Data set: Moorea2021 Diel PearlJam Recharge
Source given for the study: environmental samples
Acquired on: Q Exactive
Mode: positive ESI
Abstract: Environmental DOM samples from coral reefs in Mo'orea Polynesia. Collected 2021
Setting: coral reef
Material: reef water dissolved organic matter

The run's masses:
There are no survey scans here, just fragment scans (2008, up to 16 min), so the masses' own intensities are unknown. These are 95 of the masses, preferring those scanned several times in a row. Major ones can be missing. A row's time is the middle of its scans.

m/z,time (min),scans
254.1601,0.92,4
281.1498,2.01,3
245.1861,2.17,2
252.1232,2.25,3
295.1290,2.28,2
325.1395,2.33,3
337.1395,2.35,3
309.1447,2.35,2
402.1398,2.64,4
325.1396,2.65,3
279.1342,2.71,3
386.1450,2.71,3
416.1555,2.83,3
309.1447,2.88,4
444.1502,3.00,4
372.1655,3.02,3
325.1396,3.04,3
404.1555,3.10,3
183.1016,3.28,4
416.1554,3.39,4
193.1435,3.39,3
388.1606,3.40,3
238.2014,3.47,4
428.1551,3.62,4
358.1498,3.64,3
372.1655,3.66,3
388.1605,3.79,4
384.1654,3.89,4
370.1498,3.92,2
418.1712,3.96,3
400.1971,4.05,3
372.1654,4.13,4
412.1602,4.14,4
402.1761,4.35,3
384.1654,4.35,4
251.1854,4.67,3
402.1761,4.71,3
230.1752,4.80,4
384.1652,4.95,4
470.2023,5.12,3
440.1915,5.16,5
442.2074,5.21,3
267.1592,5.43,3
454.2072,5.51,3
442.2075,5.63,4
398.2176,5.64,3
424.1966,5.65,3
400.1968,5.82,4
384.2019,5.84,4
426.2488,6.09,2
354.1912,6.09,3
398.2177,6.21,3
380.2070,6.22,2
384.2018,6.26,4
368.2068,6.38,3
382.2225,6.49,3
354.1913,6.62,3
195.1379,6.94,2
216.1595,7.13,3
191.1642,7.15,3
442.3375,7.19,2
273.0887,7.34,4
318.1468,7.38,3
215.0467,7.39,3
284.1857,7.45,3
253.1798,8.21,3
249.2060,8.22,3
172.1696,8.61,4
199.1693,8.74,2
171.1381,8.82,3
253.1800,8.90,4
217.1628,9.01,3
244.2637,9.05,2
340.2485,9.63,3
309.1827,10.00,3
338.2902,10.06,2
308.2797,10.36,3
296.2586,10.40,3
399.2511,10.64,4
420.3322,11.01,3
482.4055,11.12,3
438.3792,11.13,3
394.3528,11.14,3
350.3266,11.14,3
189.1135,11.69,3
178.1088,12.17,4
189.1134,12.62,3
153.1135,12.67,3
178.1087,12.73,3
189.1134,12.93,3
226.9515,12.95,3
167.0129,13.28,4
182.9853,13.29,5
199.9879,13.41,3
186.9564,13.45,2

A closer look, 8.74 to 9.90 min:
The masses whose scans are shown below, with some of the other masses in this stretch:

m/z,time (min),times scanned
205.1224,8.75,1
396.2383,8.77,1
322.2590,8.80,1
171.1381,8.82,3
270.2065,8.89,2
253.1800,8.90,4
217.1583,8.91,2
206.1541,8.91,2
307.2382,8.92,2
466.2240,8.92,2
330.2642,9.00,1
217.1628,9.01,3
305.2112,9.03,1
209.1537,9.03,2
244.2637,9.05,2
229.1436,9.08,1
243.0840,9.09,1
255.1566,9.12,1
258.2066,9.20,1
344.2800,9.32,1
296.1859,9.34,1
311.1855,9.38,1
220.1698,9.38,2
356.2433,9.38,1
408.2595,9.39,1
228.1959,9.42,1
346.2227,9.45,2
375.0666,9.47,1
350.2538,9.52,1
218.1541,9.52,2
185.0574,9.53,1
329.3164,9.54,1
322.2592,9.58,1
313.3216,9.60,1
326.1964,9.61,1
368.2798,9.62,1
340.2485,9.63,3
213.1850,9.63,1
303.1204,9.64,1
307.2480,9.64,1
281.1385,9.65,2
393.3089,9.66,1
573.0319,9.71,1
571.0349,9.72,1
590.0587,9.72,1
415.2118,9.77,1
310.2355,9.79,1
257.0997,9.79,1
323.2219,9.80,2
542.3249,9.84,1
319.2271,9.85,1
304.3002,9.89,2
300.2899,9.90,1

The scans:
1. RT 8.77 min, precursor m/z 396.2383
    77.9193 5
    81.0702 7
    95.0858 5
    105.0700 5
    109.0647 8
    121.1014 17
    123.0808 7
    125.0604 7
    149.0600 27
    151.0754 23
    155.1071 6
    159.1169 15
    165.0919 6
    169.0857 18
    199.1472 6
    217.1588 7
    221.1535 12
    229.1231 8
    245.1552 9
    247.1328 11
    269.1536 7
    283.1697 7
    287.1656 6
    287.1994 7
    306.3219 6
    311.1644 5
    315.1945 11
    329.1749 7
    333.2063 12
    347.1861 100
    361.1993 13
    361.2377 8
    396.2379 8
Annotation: Likely formula C21H30O6 ([M+NH4]+, ion C21H34NO6+).
Peaks:
81.0702: C6H9+
95.0858: C7H11+
105.0700: C8H9+
109.0647: C7H9O+
121.1014: C9H13+
123.0808: C8H11O+
125.0604: C7H9O2+
149.0600: C9H9O2+
151.0754: C9H11O2+
155.1071: C9H15O2+
159.1169: C12H15+
165.0919: C10H13O2+
169.0857: C9H13O3+
217.1588: C15H21O+
221.1535: C14H21O2+
247.1328: C15H19O3+
269.1536: C18H21O2+
283.1697: C19H23O2+
311.1644: C20H23O3+
329.1749: C20H25O4+
333.2063: C20H29O4+ (CH5NO2 lost)
347.1861: C20H27O5+
396.2379: C21H34NO6+ (precursor)

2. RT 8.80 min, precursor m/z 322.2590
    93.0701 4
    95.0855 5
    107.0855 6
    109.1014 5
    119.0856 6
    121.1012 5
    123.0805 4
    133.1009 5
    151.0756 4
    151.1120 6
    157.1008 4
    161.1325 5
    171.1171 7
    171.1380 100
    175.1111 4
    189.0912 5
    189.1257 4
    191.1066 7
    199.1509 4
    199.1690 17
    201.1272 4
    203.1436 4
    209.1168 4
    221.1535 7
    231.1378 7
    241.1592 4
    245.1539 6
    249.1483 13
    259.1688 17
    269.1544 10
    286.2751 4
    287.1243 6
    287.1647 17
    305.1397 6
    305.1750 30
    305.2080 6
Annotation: [M+NH4]+ of C16H32O5; a weak lead is 2-[2-(2-ethoxyethoxy)ethoxy]ethyl octanoate, CCCCCCCC(=O)OCCOCCOCCOCC or something close to it. Likely class: Fatty Acyls.
Peaks:
95.0855: C7H11+
107.0855: C8H11+
109.1014: C8H13+
119.0856: C9H11+
121.1012: C9H13+
133.1009: C10H13+
151.0756: C9H11O2+
151.1120: C10H15O+
157.1008: C12H13+
161.1325: C12H17+
171.1171: C13H15+
171.1380: C10H19O2+
175.1111: C12H15O+
Candidates for C16H32O5 [M+NH4]+, with the chance of each:
2-[2-(2-ethoxyethoxy)ethoxy]ethyl octanoate, CCCCCCCC(=O)OCCOCCOCCOCC 33%
2-[2-(2-hydroxyethoxy)ethoxy]ethyl decanoate, CCCCCCCCCC(=O)OCCOCCOCCO 4%
2-[2-(2-ethoxyethoxy)ethoxy]ethyl 2-ethylhexanoate, CCCCC(CC)C(=O)OCCOCCOCCOCC 4%
none of these 59%

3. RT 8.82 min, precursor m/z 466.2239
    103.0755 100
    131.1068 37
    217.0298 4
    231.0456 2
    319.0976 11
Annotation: Candidate ion formulas, none certain: C22H37NNaO6S+, score 0.14. Small ions: 131.1068 C7H15O2+, 103.0755 C5H11O2+.

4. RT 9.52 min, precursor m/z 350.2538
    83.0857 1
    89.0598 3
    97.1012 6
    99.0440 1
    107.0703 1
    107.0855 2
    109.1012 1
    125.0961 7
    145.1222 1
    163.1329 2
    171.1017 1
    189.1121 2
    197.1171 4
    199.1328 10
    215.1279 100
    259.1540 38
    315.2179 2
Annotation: Ion formula C17H36NO6+; adduct and structure open. Much of the strong signal is not assigned to this ion.

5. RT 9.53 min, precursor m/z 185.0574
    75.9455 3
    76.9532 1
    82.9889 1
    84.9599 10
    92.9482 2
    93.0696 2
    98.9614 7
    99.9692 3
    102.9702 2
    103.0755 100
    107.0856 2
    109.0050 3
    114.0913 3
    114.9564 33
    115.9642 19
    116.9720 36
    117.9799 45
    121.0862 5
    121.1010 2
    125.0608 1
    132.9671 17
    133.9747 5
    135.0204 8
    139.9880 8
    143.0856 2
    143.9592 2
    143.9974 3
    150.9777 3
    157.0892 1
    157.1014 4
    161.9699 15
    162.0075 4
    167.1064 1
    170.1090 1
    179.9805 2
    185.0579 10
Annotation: Ion formula C10H10NaO2+; adduct and structure open. Another ion of the same compound would help confirm this. Much of the strong signal is not assigned to this ion.

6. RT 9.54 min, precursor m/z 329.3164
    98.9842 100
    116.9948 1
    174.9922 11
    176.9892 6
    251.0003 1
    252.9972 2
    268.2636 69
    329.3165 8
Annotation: Likely formula C19H40N2O2 ([M+H]+, ion C19H41N2O2+). Much of the strong signal is not assigned to this ion.

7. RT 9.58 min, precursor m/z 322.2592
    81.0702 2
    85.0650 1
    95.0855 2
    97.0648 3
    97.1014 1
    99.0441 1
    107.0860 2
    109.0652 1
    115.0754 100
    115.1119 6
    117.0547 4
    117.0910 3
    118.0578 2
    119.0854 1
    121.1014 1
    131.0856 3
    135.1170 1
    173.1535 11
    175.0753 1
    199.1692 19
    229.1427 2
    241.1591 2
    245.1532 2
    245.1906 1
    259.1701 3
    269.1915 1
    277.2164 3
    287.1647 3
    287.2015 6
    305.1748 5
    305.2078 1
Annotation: Likely formula C16H32O5 ([M+NH4]+, ion C16H36NO5+). This scan alone may not settle the call.
Peaks:
115.0754: C6H11O2+
115.1119: C7H15O+
173.1535: C10H21O2+

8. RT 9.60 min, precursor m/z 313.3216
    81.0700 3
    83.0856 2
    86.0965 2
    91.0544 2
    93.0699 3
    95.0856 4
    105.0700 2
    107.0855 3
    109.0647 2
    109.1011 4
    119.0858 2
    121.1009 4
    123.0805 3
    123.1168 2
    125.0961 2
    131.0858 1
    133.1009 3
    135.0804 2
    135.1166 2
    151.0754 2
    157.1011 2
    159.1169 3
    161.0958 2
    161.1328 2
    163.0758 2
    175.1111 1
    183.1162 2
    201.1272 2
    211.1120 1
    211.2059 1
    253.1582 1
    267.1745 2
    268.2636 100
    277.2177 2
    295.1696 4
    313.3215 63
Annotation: [M+H]+ of C19H40N2O; a weak lead is N-[3-(dimethylamino)propyl]tetradecanamide, CCCCCCCCCCCCCC(=O)NCCCN(C)C or something close to it. Likely class: Fatty Acyls.
Peaks:
95.0856: C7H11+
109.1011: C8H13+
121.1009: C9H13+
268.2636: C17H34NO+ (C2H7N lost)
313.3215: C19H41N2O+ (precursor)

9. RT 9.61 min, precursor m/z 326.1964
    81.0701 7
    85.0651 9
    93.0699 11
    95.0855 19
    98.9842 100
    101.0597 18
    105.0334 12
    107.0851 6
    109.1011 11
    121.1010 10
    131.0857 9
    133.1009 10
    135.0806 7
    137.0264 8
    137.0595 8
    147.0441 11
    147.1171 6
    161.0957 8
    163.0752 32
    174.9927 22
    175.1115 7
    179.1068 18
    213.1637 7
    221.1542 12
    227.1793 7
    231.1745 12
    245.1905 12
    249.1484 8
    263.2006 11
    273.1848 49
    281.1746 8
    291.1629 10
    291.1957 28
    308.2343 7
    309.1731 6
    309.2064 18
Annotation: Best ion formula, uncertain: C17H28NO5+. Another ion of the same compound would help confirm this.

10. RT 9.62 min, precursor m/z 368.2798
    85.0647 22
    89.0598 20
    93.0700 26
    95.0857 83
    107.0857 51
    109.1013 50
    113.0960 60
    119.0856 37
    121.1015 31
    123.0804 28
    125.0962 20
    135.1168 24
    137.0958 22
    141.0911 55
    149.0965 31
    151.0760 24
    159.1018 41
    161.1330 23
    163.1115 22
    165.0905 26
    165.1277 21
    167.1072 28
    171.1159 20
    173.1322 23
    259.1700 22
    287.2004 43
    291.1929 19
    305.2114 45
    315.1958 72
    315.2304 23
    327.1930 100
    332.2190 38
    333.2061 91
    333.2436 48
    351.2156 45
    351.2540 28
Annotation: Likely formula C21H34O4 ([M+NH4]+, ion C21H38NO4+).
Peaks:
85.0647: C5H9O+
93.0700: C7H9+
95.0857: C7H11+
107.0857: C8H11+
109.1013: C8H13+
113.0960: C7H13O+
119.0856: C9H11+
121.1015: C9H13+
123.0804: C8H11O+
125.0962: C8H13O+
135.1168: C10H15+
137.0958: C9H13O+
141.0911: C8H13O2+
149.0965: C10H13O+
151.0760: C9H11O2+
159.1018: C8H15O3+
161.1330: C12H17+
163.1115: C11H15O+
165.0905: C10H13O2+
165.1277: C11H17O+
167.1072: C10H15O2+
173.1322: C13H17+
287.2004: C19H27O2+
305.2114: C19H29O3+
333.2436: C21H33O3+ (H2O + NH3 lost)
351.2540: C21H35O4+ (NH3 lost)

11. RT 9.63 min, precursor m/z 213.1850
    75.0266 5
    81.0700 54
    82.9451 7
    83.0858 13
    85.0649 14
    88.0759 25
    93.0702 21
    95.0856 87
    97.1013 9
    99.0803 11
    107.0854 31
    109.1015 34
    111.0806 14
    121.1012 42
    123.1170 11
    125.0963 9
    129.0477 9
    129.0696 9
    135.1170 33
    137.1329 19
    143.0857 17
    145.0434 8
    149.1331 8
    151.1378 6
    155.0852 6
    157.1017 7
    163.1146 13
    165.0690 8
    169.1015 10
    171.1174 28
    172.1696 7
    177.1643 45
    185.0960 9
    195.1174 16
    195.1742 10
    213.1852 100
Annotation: Likely formula C13H24O2 ([M+H]+, ion C13H25O2+).
Peaks:
81.0700: C6H9+
83.0858: C6H11+
85.0649: C5H9O+
93.0702: C7H9+
95.0856: C7H11+
97.1013: C7H13+
99.0803: C6H11O+
107.0854: C8H11+
109.1015: C8H13+
111.0806: C7H11O+
123.1170: C9H15+ (C4H10O2 lost)
125.0963: C8H13O+ (C5H12O lost)
135.1170: C10H15+
137.1329: C10H17+ (C3H8O2 lost)
149.1331: C11H17+
177.1643: C13H21+ (2 H2O lost)
195.1742: C13H23O+ (H2O lost)
213.1852: C13H25O2+ (precursor)

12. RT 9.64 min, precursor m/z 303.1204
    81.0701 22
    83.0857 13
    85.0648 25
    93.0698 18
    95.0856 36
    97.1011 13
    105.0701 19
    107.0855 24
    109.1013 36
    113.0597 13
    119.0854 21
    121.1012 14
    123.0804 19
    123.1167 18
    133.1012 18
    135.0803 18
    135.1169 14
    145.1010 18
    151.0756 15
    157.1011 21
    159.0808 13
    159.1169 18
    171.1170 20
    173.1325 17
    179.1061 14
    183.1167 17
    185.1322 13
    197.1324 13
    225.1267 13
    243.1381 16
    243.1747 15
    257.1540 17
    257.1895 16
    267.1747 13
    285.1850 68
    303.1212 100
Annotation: Likely formula C15H20O5 ([M+Na]+, ion C15H20NaO5+).
Peaks:
81.0701: C6H9+
83.0857: C6H11+
85.0648: C5H9O+
93.0698: C7H9+
95.0856: C7H11+
97.1011: C7H13+
105.0701: C8H9+
107.0855: C8H11+
109.1013: C8H13+
113.0597: C6H9O2+
119.0854: C9H11+
121.1012: C9H13+
123.0804: C8H11O+
123.1167: C9H15+
133.1012: C10H13+
135.0803: C9H11O+
135.1169: C10H15+
145.1010: C11H13+
151.0756: C9H11O2+
157.1011: C12H13+
159.0808: C11H11O+
159.1169: C12H15+
171.1170: C13H15+
173.1325: C13H17+
179.1061: C11H15O2+
183.1167: C14H15+
185.1322: C14H17+
303.1212: C15H20NaO5+ (precursor)
Candidates for C15H20O5 [M+Na]+, with the chance of each:
Phaseic acid, CC(C=CC1(O)C2(C)COC1(C)CC(=O)C2)=CC(=O)O 4%
CC(C)C1C2OC(=O)C1C1CCC3(C)C(=O)OC13C2O 3%
Asperaculin A, CC1(C)CC2(C)COC(=O)C3OC(=O)C4(O)CCC1C324 3%
none of these 90%

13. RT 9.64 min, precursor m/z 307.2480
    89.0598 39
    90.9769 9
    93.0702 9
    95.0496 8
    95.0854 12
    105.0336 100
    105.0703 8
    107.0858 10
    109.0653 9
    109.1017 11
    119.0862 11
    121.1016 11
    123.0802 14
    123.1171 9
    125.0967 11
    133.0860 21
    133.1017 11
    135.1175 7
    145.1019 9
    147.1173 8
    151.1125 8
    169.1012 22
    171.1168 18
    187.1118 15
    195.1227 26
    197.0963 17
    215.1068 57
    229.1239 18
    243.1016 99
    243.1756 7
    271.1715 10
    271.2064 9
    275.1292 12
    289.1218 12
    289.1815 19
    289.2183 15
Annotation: Likely formula C16H34O5 ([M+H]+, ion C16H35O5+).

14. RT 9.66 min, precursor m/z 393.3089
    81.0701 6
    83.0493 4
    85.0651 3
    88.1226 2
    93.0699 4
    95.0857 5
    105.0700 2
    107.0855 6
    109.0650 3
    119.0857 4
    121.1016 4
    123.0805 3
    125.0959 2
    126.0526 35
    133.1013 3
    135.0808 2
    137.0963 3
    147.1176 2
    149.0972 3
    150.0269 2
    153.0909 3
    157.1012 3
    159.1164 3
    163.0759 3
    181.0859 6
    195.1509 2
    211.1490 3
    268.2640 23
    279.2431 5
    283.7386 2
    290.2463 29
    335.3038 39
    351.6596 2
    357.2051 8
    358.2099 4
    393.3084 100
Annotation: [M+Na]+ of C21H42N2O3; a weak lead is Myristamidopropyl betaine, CCCCCCCCCCCCCC(=O)NCCC[N+](C)(C)CC(=O)[O-] or something close to it. Likely class: Carboxylic acids and derivatives.
Peaks:
81.0701: C6H9+
83.0493: C5H7O+
85.0651: C5H9O+
93.0699: C7H9+
95.0857: C7H11+
105.0700: C8H9+
107.0855: C8H11+
109.0650: C7H9O+
119.0857: C9H11+
121.1016: C9H13+
123.0805: C8H11O+
125.0959: C8H13O+
126.0526: C4H9NNaO2+
133.1013: C10H13+
135.0808: C9H11O+
137.0963: C9H13O+
147.1176: C11H15+
153.0909: C9H13O2+
157.1012: C12H13+
159.1164: C12H15+
163.0759: C10H11O2+
181.0859: C10H13O3+
211.1490: C16H19+
268.2640: C17H34NO+
279.2431: C17H31N2O+
290.2463: C17H33NNaO+
335.3038: C19H40N2NaO+ (C2H2O2 lost)
393.3084: C21H42N2NaO3+ (precursor)

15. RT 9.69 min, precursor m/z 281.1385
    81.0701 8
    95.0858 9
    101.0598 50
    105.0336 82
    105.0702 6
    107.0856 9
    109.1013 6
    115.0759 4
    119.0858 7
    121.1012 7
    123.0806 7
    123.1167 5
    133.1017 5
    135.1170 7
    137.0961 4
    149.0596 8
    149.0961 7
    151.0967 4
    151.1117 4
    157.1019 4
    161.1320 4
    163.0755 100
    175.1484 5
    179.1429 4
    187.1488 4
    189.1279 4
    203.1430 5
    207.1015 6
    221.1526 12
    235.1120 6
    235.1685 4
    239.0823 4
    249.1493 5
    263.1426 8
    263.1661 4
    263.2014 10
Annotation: Appears at about the same time as scan 12, and the two masses fit one molecule, C15H20O5, as [M+Na]+ there and [M+H]+ here. So this ion is probably C15H21O5+.
Peaks:
81.0701: C6H9+
95.0858: C7H11+
101.0598: C5H9O2+
105.0336: C7H5O+
105.0702: C8H9+
107.0856: C8H11+
109.1013: C8H13+
115.0759: C6H11O2+
119.0858: C9H11+
121.1012: C9H13+
123.0806: C8H11O+
123.1167: C9H15+
133.1017: C10H13+
135.1170: C10H15+
149.0596: C9H9O2+
149.0961: C10H13O+
163.0755: C10H11O2+
175.1484: C13H19+
203.1430: C14H19O+ (CH2O4 lost)
207.1015: C12H15O3+ (C3H6O2 lost)

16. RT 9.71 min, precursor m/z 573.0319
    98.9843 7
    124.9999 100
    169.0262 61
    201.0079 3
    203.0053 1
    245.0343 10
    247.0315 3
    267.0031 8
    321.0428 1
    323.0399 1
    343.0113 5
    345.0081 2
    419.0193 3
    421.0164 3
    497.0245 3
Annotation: Best ion formula, uncertain: C16H33Cl4O9P2+. Likely class: Organic phosphoric acids and derivatives. The selected precursor is its M+2 isotope peak.

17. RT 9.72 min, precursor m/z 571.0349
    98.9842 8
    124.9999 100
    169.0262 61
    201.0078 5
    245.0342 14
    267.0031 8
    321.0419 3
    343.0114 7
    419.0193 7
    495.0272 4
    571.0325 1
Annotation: Likely formula C16H32Cl4O9P2 ([M+H]+, ion C16H33Cl4O9P2+).
Candidates for C16H32Cl4O9P2 [M+H]+, with the chance of each:
CC(Cl)COP(=O)(OCCOCCOP(=O)(OCC(C)Cl)OCC(C)Cl)OCC(C)Cl 22%
CC(CCl)OP(=O)(OCCOCCOP(=O)(OC(C)CCl)OC(C)CCl)OC(C)CCl 19%
O=P(OCCCCl)(OCCCCl)OCCOCCOP(=O)(OCCCCl)OCCCCl 4%
none of these 55%

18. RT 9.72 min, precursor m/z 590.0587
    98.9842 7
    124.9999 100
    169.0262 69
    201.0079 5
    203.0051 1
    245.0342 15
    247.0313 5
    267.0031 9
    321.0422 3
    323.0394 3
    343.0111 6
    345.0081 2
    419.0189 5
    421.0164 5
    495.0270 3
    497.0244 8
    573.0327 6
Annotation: Best ion formula, uncertain: C16H36Cl4NO9P2+. Likely class: Organic phosphoric acids and derivatives. The selected precursor is its M+2 isotope peak.

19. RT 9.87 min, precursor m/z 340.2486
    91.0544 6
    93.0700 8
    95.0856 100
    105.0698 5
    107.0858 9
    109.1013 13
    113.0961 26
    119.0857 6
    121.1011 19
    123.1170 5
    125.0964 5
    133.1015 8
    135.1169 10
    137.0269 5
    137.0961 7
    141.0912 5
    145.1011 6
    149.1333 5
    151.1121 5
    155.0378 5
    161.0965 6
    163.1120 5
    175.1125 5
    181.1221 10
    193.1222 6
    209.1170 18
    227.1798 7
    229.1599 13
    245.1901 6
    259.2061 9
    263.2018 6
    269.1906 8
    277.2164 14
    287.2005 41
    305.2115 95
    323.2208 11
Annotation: Likely formula C19H30O4 ([M+NH4]+, ion C19H34NO4+).
Peaks:
91.0544: C7H7+
93.0700: C7H9+
95.0856: C7H11+
105.0698: C8H9+
107.0858: C8H11+
109.1013: C8H13+
113.0961: C7H13O+
119.0857: C9H11+
121.1011: C9H13+
123.1170: C9H15+
125.0964: C8H13O+
133.1015: C10H13+
135.1169: C10H15+
137.0961: C9H13O+
141.0912: C8H13O2+
145.1011: C11H13+
149.1333: C11H17+
151.1121: C10H15O+
161.0965: C11H13O+
163.1120: C11H15O+
175.1125: C12H15O+
181.1221: C11H17O2+
193.1222: C12H17O2+
209.1170: C12H17O3+
227.1798: C17H23+
245.1901: C17H25O+
259.2061: C18H27O+
263.2018: C17H27O2+ (C2H7NO2 lost)
269.1906: C19H25O+
277.2164: C18H29O2+ (CH5NO2 lost)
287.2005: C19H27O2+ (2 H2O + NH3 lost)
305.2115: C19H29O3+ (H2O + NH3 lost)

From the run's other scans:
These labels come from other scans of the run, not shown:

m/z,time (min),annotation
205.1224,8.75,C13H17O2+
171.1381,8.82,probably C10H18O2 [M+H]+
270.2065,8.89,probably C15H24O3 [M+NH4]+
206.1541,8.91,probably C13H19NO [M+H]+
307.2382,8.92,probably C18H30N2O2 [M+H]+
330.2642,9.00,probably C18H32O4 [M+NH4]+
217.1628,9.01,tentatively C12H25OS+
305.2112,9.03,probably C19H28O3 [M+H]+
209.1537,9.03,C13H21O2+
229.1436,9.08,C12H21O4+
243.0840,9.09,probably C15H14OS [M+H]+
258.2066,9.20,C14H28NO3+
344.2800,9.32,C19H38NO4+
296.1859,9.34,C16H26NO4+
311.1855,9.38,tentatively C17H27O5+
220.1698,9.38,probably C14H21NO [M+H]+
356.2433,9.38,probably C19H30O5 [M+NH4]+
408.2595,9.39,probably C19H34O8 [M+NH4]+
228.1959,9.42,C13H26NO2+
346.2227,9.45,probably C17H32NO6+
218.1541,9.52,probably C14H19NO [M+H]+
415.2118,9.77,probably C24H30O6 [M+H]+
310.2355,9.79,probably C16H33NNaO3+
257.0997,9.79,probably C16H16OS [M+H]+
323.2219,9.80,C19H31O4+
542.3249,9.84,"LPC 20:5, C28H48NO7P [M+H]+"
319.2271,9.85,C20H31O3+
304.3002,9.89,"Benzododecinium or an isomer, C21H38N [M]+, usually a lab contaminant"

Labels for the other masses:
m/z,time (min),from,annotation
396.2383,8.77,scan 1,probably C21H30O6 [M+NH4]+
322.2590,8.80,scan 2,"tentatively 2-[2-(2-ethoxyethoxy)ethoxy]ethyl octanoate or an isomer, C16H32O5 [M+NH4]+, usually a lab contaminant"
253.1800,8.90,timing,probably [M+H]+ of the molecule that gives 270.2065 (C15H24O3)
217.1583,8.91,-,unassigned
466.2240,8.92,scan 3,unassigned
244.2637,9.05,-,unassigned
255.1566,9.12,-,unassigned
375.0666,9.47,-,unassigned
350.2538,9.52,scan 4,probably C17H36NO6+ (the spectrum may be mixed)
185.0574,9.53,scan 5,probably C10H10NaO2+ (the spectrum may be mixed)
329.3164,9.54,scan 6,probably C19H40N2O2 [M+H]+ (the spectrum may be mixed)
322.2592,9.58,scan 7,probably C16H32O5 [M+NH4]+
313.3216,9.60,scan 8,"tentatively N-[3-(dimethylamino)propyl]tetradecanamide or an isomer, C19H40N2O [M+H]+, usually a lab contaminant"
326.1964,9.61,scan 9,tentatively C17H28NO5+
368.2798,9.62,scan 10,probably C21H34O4 [M+NH4]+
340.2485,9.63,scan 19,probably C19H30O4 [M+NH4]+
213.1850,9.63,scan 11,probably C13H24O2 [M+H]+
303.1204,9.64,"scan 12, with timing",probably [M+Na]+ of the molecule that gives 281.1385 (C15H20O5)
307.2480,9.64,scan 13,probably C16H34O5 [M+H]+
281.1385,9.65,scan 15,probably C15H20O5 [M+H]+
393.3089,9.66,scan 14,"tentatively Myristamidopropyl betaine or an isomer, C21H42N2O3 [M+Na]+, usually a lab contaminant"
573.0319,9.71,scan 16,perhaps an isotope peak of C16H33Cl4O9P2+
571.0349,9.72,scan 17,probably C16H32Cl4O9P2 [M+H]+
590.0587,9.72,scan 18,perhaps an isotope peak of C16H36Cl4NO9P2+
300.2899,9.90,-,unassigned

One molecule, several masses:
- At 8.89 min, 2 masses probably come from one molecule, C15H24O3: 270.2065 [M+NH4]+ and 253.1800 [M+H]+.
- At 9.65 min, 2 masses probably come from one molecule, C15H20O5: 281.1385 [M+H]+ and 303.1204 [M+Na]+.